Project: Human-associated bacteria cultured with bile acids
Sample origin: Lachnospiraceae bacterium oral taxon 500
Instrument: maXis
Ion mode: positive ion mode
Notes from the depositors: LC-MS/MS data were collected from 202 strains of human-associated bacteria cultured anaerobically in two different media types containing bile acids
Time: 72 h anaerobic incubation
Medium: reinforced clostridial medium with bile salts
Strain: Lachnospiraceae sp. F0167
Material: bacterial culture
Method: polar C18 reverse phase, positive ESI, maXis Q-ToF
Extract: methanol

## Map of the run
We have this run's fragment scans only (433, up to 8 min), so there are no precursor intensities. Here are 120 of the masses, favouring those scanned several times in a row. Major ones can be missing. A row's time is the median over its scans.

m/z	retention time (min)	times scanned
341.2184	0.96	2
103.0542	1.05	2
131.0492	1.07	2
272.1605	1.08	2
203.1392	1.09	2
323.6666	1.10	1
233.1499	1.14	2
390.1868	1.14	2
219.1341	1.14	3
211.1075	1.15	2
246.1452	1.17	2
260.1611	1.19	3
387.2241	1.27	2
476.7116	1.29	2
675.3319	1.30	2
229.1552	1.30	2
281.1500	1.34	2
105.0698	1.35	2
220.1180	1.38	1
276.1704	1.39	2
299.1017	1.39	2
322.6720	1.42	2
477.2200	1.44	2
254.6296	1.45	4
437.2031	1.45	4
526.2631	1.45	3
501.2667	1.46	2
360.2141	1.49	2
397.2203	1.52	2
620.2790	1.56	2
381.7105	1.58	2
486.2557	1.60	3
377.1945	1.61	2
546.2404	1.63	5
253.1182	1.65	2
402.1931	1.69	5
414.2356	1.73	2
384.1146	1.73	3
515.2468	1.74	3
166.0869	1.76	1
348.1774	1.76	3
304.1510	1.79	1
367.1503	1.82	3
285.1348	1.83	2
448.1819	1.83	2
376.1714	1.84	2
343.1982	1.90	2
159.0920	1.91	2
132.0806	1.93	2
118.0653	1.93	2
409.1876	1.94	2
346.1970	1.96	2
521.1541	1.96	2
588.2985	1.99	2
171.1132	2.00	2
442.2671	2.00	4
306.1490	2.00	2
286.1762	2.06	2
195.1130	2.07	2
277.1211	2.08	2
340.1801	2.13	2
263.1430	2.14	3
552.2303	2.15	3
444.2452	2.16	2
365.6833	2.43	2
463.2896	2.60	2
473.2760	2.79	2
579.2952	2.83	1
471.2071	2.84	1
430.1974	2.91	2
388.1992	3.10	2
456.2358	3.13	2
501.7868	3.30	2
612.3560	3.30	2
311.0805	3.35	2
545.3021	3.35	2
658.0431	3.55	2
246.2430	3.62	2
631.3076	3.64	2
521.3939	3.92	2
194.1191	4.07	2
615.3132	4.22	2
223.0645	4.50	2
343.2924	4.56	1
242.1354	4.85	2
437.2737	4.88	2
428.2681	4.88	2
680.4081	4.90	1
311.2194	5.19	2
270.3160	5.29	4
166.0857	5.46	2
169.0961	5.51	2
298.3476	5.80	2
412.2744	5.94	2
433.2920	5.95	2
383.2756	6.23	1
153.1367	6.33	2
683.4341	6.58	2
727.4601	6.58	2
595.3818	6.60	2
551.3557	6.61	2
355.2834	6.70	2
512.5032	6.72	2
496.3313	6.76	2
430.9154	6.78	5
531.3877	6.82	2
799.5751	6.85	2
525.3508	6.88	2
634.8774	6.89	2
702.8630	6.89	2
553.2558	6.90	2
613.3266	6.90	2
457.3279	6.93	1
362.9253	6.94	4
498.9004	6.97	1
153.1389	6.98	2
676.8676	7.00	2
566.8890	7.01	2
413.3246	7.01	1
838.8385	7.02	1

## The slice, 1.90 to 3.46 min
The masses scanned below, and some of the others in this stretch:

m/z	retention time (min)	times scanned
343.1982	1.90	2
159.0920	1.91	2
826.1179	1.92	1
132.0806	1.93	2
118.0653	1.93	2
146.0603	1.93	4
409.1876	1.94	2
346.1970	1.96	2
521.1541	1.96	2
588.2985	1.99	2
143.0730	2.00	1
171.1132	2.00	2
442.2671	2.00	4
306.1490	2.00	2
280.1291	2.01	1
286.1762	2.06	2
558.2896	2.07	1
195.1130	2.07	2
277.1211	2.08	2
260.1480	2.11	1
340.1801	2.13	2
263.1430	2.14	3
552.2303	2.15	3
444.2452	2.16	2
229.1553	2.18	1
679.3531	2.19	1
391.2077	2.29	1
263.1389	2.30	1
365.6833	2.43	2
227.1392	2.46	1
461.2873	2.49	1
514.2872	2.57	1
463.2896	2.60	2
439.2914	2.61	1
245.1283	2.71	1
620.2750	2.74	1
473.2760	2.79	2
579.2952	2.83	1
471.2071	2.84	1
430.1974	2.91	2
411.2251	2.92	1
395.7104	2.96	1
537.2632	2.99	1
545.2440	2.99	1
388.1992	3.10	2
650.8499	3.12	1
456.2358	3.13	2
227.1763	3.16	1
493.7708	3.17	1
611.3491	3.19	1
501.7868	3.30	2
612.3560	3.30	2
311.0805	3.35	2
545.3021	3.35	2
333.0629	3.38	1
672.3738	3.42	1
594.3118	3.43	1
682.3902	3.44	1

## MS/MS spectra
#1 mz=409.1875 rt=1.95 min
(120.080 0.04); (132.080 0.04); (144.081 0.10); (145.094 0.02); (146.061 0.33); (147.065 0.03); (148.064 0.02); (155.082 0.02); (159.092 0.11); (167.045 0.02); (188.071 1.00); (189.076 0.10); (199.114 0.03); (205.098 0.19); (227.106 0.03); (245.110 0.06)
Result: Composition C22H25N4O4+; not identified further. (p = 0.99). Class: Indoles and derivatives.
Peaks:
  205.098 C11H13N2O2+
  188.071 C11H10NO2+
  159.092 C10H11N2+
  146.061 C9H8NO+
  144.081 C10H10N+

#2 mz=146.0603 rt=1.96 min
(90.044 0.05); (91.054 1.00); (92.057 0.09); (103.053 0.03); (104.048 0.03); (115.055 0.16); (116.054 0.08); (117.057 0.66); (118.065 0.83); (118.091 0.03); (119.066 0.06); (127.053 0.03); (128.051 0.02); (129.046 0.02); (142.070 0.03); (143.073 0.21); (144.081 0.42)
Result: Composition C9H8NO+; not identified further. (p = 1.00).
Peaks:
  118.065 C8H8N+ (loss of CO)
  117.057 C8H7N+•
  91.054 C7H7+ (loss of C2HNO)

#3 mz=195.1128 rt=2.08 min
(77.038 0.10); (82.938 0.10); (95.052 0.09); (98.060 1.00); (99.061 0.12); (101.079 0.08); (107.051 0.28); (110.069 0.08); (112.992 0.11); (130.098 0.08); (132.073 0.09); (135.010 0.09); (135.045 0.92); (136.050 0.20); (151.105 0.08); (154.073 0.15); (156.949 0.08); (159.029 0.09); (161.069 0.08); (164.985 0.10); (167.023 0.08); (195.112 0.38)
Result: Composition C10H15N2O2+; not identified further. (p = 0.95).
Peaks:
  195.112 C10H15N2O2+ (precursor)
  154.073 C7H10N2O2+•
  135.045 C8H7O2+ (loss of C2H8N2)
  98.060 C5H8NO+ (loss of C5H7NO)
  77.038 C6H5+

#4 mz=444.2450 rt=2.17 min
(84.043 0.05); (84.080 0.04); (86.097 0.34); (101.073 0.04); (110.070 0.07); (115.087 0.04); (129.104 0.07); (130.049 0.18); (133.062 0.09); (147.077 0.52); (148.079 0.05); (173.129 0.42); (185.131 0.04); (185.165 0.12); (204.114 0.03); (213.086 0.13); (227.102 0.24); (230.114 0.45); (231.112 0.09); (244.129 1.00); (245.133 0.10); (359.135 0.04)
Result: Likely formula C19H33N5O7 ([M+H]+, ion C19H34N5O7+). (p = 0.93).
Peaks:
  244.129 C10H18N3O4+
  230.114 C9H16N3O4+
  227.102 C10H15N2O4+
  185.165 C10H21N2O+
  173.129 C8H17N2O2+
  147.077 C5H11N2O3+
  130.049 C5H8NO3+
  115.087 C5H11N2O+
  86.097 C5H12N+

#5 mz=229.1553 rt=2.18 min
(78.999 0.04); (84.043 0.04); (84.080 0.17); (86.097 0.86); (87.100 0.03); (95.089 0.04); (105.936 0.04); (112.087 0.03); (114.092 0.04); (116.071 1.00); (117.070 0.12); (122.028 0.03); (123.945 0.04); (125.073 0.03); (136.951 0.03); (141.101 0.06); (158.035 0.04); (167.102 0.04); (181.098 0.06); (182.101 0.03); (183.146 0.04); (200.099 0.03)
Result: Likely formula C11H20N2O3 ([M+H]+, ion C11H21N2O3+). (p = 0.81). Class: Carboxylic acids and derivatives. A better scan would help confirm this.
Peaks:
  181.098 C9H13N2O2+
  117.070 C9H9+
  116.071 C5H10NO2+
  86.097 C5H12N+

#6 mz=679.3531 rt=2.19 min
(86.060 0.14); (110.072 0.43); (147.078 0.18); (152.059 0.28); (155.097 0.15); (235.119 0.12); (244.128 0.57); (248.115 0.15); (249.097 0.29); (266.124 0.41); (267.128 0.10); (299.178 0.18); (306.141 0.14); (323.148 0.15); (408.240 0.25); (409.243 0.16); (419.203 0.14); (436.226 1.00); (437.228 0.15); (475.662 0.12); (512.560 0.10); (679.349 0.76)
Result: Tentative composition C29H47N10O9+. (p = 0.58).
Peaks:
  679.349 C29H47N10O9+ (precursor)
  152.059 C7H8N2O2+•
  110.072 C5H8N3+
  86.060 C4H8NO+
Chance of each structure for C29H46N10O9 [M+H]+:
  CC(C)CC(NC(=O)CNC(=O)C(CCC(N)=O)NC(=O)C(N)Cc1cnc[nH]1)C(=O)N1CCCC1C(=O)NC(CCC(N)=O)C(=O)O: 0.39
  something else: 0.61

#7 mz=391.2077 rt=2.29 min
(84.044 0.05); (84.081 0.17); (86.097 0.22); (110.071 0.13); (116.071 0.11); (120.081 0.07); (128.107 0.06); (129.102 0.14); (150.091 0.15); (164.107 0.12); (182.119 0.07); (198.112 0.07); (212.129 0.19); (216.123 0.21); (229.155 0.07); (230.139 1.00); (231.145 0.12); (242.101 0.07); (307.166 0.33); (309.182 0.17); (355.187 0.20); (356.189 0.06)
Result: Likely formula C17H30N2O8 ([M+H]+, ion C17H31N2O8+). A better scan would help confirm this. (p = 0.87).
Peaks:
  355.187 C17H27N2O6+ (loss of 2 H2O)
  309.182 C16H25N2O4+
  307.166 C16H23N2O4+
  242.101 C11H16NO5+
  230.139 C11H20NO4+
  229.155 C11H21N2O3+
  216.123 C10H18NO4+
  212.129 C11H18NO3+
  198.112 C10H16NO3+
  164.107 C10H14NO+
  150.091 C9H12NO+
  129.102 C6H13N2O+
  128.107 C7H14NO+
  120.081 C8H10N+
  116.071 C5H10NO2+
  86.097 C5H12N+
  84.081 C5H10N+
  84.044 C4H6NO+
Chance of each structure for C17H30N2O8 [M+H]+:
  CC(C)CC(NCC(=O)C(O)C(O)C(O)CO)C(=O)N1CCCC1C(=O)O (in silico): 0.16
  something else: 0.84

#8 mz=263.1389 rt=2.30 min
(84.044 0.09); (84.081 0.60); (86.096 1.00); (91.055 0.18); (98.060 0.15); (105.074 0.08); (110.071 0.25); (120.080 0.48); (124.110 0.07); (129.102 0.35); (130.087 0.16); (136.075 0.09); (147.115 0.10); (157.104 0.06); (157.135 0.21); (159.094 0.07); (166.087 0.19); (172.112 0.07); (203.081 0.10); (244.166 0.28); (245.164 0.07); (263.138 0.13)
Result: Likely formula C14H18N2O3 ([M+H]+, ion C14H19N2O3+). (p = 0.81). Class: Carboxylic acids and derivatives. A better scan would help confirm this.
Peaks:
  263.138 C14H19N2O3+ (precursor)
  203.081 C11H11N2O2+ (loss of C3H8O)
  172.112 C12H14N+ (loss of C2H5NO3)
  166.087 C9H12NO2+ (loss of C5H7NO)
  136.075 C8H10NO+
  129.102 C6H13N2O+
  120.080 C8H10N+
  98.060 C5H8NO+
  91.055 C7H7+
  86.096 C5H12N+
  84.081 C5H10N+
  84.044 C4H6NO+
Chance of each structure for C14H18N2O3 [M+H]+:
  Prolylyphenylalanine, O=C(O)C(Cc1ccccc1)NC(=O)C1CCCN1: 0.24
  something else: 0.76

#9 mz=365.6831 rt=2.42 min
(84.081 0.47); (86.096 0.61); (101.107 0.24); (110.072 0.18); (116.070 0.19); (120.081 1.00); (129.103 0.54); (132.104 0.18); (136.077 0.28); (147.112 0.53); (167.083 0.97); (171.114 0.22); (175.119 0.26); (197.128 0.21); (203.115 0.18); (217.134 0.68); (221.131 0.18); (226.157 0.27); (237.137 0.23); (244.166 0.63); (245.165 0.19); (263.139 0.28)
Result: By mass alone: 147.112 C6H15N2O2+, 120.081 C8H10N+, 101.107 C5H13N2+, 86.096 C5H12N+, 84.081 C5H10N+. Often a marker: 120.081 (phenylalanine immonium), 86.096 (leucine or isoleucine immonium), 84.081 (lysine or pipecolate immonium); isomers are possible.

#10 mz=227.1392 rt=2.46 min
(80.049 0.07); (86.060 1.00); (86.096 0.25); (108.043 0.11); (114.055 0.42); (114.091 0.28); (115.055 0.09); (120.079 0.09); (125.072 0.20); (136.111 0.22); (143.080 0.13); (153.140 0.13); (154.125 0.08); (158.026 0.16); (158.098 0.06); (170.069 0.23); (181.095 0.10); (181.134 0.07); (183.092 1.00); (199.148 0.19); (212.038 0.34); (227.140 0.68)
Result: Composition C11H19N2O3+; not identified further. (p = 1.00). Class: Carboxylic acids and derivatives.
Peaks:
  227.140 C11H19N2O3+ (precursor)
  181.134 C10H17N2O+ (loss of CH2O2)
  170.069 C7H10N2O3+•
  136.111 C9H14N+ (loss of C2H5NO3)
  125.072 C6H9N2O+
  115.055 C9H7+
  114.091 C6H12NO+
  114.055 C5H8NO2+
  86.096 C5H12N+
  86.060 C4H8NO+
  80.049 C5H6N+

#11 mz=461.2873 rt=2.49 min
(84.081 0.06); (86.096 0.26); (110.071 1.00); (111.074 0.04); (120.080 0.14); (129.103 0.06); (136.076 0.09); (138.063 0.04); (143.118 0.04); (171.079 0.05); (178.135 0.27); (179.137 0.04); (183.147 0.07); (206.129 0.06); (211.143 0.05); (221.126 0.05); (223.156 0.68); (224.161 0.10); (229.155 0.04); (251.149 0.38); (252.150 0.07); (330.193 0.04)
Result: By mass alone: 129.103 C6H13N2O+, 120.080 C8H10N+, 110.071 C5H8N3+, 86.096 C5H12N+, 84.081 C5H10N+. Often a marker: 110.071 (histidine immonium), 86.096 (leucine or isoleucine immonium); isomers are possible.

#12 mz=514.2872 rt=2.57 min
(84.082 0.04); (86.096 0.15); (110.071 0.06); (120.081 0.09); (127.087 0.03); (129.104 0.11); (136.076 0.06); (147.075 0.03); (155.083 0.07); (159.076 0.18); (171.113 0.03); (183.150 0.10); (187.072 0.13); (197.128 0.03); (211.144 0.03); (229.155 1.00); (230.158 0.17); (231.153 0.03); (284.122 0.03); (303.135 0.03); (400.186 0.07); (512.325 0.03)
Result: Likely formula C23H39N5O8 ([M+H]+, ion C23H40N5O8+). (p = 0.88).
Peaks:
  400.186 C21H26N3O5+
  229.155 C11H21N2O3+
  187.072 C7H11N2O4+
  183.150 C10H19N2O+
  159.076 C6H11N2O3+
  136.076 C8H10NO+
  120.081 C8H10N+
  110.071 C5H8N3+
  86.096 C5H12N+

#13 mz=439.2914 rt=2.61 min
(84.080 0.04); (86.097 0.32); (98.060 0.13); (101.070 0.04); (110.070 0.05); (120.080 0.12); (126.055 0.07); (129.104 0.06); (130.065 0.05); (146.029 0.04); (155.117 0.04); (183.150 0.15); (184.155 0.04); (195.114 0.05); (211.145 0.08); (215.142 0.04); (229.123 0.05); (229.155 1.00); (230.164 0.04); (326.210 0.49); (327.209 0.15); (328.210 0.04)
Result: Likely formula C22H38N4O5 ([M+H]+, ion C22H39N4O5+). (p = 0.95).
Peaks:
  327.209 C20H27N2O2+
  230.164 C14H20N3+
  229.155 C11H21N2O3+
  229.123 C15H17O2+
  211.145 C11H19N2O2+
  195.114 C10H15N2O2+
  183.150 C10H19N2O+
  130.065 C9H8N+
  126.055 C6H8NO2+
  120.080 C8H10N+
  110.070 C5H8N3+
  98.060 C5H8NO+
  86.097 C5H12N+
Chance of each structure for C22H38N4O5 [M+H]+:
  CC(C)CC(N)C(=O)N1CCCC1C(=O)N1CCCC1C(=O)NC(CC(C)C)C(=O)O: 0.13
  CCC(C)C(N)C(=O)N1CCCC1C(=O)N1CCCC1C(=O)NC(CC(C)C)C(=O)O (in silico): 0.06
  CCC(C)C(N)C(=O)N1CCCC1C(=O)N1CCCC1C(=O)NC(C(=O)O)C(C)CC (in silico): 0.05
  CCC(C)C(NC(=O)C1CCCN1C(=O)C1CCCN1C(=O)C(N)CC(C)C)C(=O)O (in silico): 0.04
  something else: 0.72

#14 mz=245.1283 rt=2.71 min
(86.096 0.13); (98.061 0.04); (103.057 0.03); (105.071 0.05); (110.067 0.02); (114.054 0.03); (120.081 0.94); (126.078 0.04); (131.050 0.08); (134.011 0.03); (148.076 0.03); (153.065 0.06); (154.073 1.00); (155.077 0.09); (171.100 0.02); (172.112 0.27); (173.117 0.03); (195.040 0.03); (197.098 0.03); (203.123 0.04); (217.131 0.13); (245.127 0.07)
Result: Composition C14H17N2O2+; not identified further. (p = 1.00). Class: Carboxylic acids and derivatives.
Peaks:
  245.127 C14H17N2O2+ (precursor)
  172.112 C12H14N+ (loss of C2H3NO2)
  154.073 C7H10N2O2+•
  131.050 C9H7O+
  120.081 C8H10N+
  98.061 C5H8NO+
  86.096 C5H12N+

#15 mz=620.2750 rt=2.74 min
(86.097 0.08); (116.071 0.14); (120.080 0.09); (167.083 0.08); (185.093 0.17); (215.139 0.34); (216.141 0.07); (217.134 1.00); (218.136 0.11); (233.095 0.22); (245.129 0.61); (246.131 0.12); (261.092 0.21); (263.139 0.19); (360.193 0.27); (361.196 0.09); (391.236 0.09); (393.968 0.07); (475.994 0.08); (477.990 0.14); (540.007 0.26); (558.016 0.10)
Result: Likely formula C29H41N5O8S ([M+H]+, ion C29H42N5O8S+). (p = 0.97). Class: Polypeptides.
Peaks:
  263.139 C14H19N2O3+
  245.129 C14H17N2O2+
  233.095 C9H17N2O3S+
  217.134 C13H17N2O+
  215.139 C10H19N2O3+
  185.093 C8H13N2O3+
  167.083 C8H11N2O2+
  120.080 C8H10N+
  116.071 C5H10NO2+
  86.097 C5H12N+
Chance of each structure for C29H41N5O8S [M+H]+:
  CSCCC(NC(=O)C(N)CCC(=O)O)C(=O)N1CCCC1C(=O)NC(Cc1ccccc1)C(=O)N1CCCC1C(=O)O (in silico): 0.23
  something else: 0.77

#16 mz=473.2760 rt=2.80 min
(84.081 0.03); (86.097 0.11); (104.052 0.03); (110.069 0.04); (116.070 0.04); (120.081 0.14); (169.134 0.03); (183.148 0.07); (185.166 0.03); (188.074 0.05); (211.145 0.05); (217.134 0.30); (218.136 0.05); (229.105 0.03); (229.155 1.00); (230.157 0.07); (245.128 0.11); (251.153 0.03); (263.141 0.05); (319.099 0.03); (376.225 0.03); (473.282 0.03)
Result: Likely formula C25H36N4O5 ([M+H]+, ion C25H37N4O5+). (p = 0.95). Class: Polypeptides.
Peaks:
  473.282 C25H37N4O5+ (precursor)
  245.128 C14H17N2O2+
  229.155 C11H21N2O3+
  217.134 C13H17N2O+
  211.145 C11H19N2O2+
  183.148 C10H19N2O+
  120.081 C8H10N+
  86.097 C5H12N+
Chance of each structure for C25H36N4O5 [M+H]+:
  CCC(C)C(NC(=O)C1CCCN1C(=O)C(Cc1ccccc1)NC(=O)C1CCCN1)C(=O)O (in silico): 0.19
  CC(C)CC(NC(=O)C1CCCN1C(=O)C(Cc1ccccc1)NC(=O)C1CCCN1)C(=O)O (in silico): 0.03
  something else: 0.78

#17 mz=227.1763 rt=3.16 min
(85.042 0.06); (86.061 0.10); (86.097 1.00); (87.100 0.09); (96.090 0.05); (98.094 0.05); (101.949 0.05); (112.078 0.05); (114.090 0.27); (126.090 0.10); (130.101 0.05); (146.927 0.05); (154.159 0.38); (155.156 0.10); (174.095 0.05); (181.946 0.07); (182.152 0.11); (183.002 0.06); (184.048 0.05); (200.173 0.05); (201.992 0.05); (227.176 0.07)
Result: Composition C12H23N2O2+; not identified further. (p = 0.92). Class: Carboxylic acids and derivatives.
Peaks:
  227.176 C12H23N2O2+ (precursor)
  154.159 C10H20N+ (loss of C2H3NO2)
  86.097 C5H12N+
  86.061 C4H8NO+

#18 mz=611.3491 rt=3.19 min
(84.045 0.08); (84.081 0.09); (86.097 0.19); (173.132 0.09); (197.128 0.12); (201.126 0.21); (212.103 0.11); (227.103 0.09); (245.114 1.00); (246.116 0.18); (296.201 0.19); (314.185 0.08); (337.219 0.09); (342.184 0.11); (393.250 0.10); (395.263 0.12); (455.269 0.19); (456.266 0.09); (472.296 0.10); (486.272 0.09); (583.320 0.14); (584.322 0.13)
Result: Mass differences fit C2H4 to 583.320. By mass alone: 173.132 C13H17+, 86.097 C5H12N+, 84.081 C5H10N+, 84.045 C4H6NO+. Often a marker: 86.097 (leucine or isoleucine immonium); isomers are possible.

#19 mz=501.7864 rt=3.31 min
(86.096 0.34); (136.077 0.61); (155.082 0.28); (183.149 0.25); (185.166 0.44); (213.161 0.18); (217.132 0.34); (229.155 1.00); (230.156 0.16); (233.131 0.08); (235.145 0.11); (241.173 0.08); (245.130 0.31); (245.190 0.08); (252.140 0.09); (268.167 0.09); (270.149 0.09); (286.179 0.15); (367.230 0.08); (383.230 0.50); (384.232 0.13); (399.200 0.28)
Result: By mass alone: 136.077 C8H10NO+, 86.096 C5H12N+. Often a marker: 136.077 (tyrosine immonium), 86.096 (leucine or isoleucine immonium); isomers are possible.

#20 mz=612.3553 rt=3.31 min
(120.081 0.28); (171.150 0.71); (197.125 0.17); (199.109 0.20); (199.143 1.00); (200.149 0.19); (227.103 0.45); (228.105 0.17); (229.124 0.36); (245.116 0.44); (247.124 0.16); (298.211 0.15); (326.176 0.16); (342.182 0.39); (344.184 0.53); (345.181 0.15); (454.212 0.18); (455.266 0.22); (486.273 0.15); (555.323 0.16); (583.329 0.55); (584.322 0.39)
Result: Mass differences fit C2H4 to 584.322. By mass alone: 171.150 C9H19N2O+, 120.081 C8H10N+. Often a marker: 120.081 (phenylalanine immonium); isomers are possible.

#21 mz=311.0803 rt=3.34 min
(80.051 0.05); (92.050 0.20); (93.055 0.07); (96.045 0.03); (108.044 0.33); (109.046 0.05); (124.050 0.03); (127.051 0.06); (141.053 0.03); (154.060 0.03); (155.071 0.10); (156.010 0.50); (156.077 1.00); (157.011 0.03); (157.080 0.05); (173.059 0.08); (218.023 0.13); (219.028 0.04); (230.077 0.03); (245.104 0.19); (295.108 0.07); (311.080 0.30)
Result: C12H14N4O4S, seen as [M+H]+. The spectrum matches Sulfadimethoxine, COc1cc(NS(=O)(=O)c2ccc(N)cc2)nc(OC)n1 (MSI level 2). Alternative with the same formula: Sulfadoxine (COc1ncnc(NS(=O)(=O)c2ccc(N)cc2)c1OC). Compound class: Benzenoids > Benzene and substituted derivatives.
Peaks:
  311.080 C12H15N4O4S+ (precursor)
  245.104 C12H13N4O2+ (loss of H2O2S)
  218.023 C6H8N3O4S+ (loss of C6H7N)
  156.077 C6H10N3O2+
  156.010 C4H4N4OS+•
  155.071 C8H11O3+
  127.051 C5H7N2O2+
  108.044 C6H6NO+
  92.050 C6H6N+

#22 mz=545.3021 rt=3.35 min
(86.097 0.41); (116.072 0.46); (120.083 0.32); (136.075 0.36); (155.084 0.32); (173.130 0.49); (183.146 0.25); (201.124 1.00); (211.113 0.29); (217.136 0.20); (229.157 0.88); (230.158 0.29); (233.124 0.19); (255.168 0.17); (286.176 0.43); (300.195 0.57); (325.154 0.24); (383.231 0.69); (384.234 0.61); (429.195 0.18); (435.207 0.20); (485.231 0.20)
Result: By mass alone: 116.072 C5H10NO2+, 86.097 C5H12N+. Often a marker: 86.097 (leucine or isoleucine immonium); isomers are possible.

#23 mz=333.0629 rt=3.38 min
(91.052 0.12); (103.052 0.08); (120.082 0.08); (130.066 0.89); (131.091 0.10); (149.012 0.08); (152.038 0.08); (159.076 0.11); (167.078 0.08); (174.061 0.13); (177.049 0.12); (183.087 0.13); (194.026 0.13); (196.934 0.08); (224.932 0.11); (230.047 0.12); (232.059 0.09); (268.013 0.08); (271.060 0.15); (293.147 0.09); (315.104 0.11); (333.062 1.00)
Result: Elutes with scan 21, and together they fit one molecule, C12H14N4O4S, as [M+H]+ there and [M+Na]+ here. [M+Na]+ of C12H14N4O4S; best candidate, uncertain: Sulfadimethoxine, COc1cc(NS(=O)(=O)c2ccc(N)cc2)nc(OC)n1. Another ion of the same compound would help confirm this. (p = 0.51).
Peaks:
  333.062 C12H14N4NaO4S+ (precursor)
  177.049 C9H9N2S+
  152.038 C4H10NO3S+
  130.066 C9H8N+

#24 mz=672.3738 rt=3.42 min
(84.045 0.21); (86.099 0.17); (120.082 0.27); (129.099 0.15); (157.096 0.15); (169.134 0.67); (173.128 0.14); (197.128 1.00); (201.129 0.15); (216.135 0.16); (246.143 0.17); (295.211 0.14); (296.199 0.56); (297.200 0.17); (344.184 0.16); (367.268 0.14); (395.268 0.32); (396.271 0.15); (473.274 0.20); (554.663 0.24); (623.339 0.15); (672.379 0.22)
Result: By mass alone: 169.134 C9H17N2O+, 120.082 C8H10N+, 84.045 C4H6NO+. Often a marker: 120.082 (phenylalanine immonium), 84.045 (glutamate or glutamine fragment); isomers are possible.

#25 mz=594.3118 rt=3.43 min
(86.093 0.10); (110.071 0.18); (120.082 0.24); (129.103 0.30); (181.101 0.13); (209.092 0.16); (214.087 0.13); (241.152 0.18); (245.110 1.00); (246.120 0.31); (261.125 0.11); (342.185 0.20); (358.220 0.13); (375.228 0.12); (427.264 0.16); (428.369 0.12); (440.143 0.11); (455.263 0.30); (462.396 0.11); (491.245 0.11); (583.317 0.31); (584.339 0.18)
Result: By mass alone: 129.103 C6H13N2O+.

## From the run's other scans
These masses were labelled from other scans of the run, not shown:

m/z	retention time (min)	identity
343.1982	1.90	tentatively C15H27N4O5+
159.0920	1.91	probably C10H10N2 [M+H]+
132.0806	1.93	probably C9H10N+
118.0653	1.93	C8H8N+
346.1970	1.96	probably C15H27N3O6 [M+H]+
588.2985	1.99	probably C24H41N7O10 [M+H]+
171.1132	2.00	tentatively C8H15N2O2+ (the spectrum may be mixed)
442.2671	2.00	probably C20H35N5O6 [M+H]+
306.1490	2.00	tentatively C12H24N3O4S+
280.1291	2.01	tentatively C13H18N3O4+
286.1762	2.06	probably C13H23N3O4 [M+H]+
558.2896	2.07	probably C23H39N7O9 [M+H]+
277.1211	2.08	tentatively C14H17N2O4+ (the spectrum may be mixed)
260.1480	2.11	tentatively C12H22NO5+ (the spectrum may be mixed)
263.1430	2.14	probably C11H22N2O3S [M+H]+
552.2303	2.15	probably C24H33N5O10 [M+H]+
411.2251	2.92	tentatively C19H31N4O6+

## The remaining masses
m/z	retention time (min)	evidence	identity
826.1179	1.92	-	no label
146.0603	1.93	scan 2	C9H8NO+
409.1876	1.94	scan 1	C22H25N4O4+
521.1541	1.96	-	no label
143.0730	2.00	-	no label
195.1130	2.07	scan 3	C10H15N2O2+
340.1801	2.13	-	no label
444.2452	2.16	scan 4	probably C19H33N5O7 [M+H]+
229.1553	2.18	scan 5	probably C11H20N2O3 [M+H]+
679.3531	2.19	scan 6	tentatively C29H47N10O9+
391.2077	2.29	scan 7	probably C17H30N2O8 [M+H]+
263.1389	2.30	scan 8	probably C14H18N2O3 [M+H]+
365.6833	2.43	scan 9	no label
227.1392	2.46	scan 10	C11H19N2O3+
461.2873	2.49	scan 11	no label
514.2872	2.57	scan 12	probably C23H39N5O8 [M+H]+
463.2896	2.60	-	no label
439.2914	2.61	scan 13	probably C22H38N4O5 [M+H]+
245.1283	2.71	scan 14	C14H17N2O2+
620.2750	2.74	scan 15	probably C29H41N5O8S [M+H]+
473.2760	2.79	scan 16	probably C25H36N4O5 [M+H]+
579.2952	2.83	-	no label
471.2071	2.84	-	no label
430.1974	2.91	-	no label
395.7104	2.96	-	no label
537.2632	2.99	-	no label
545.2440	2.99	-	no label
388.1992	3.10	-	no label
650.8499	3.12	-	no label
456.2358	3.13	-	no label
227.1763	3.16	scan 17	C12H23N2O2+
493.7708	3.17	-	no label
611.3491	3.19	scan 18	no label
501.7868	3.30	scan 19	no label
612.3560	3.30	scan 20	no label
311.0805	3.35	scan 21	putatively Sulfadimethoxine or an isomer, C12H14N4O4S [M+H]+, often an added standard
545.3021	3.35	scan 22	no label
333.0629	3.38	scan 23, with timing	probably [M+Na]+ of the molecule that gives 311.0805 (putatively Sulfadimethoxine or an isomer), often an added standard
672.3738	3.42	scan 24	no label
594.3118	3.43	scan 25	no label
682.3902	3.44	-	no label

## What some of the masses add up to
- At 3.35 min, 2 masses probably come from one molecule, putatively Sulfadimethoxine or an isomer (C12H14N4O4S), often an added standard: 311.0805 [M+H]+ and 333.0629 [M+Na]+.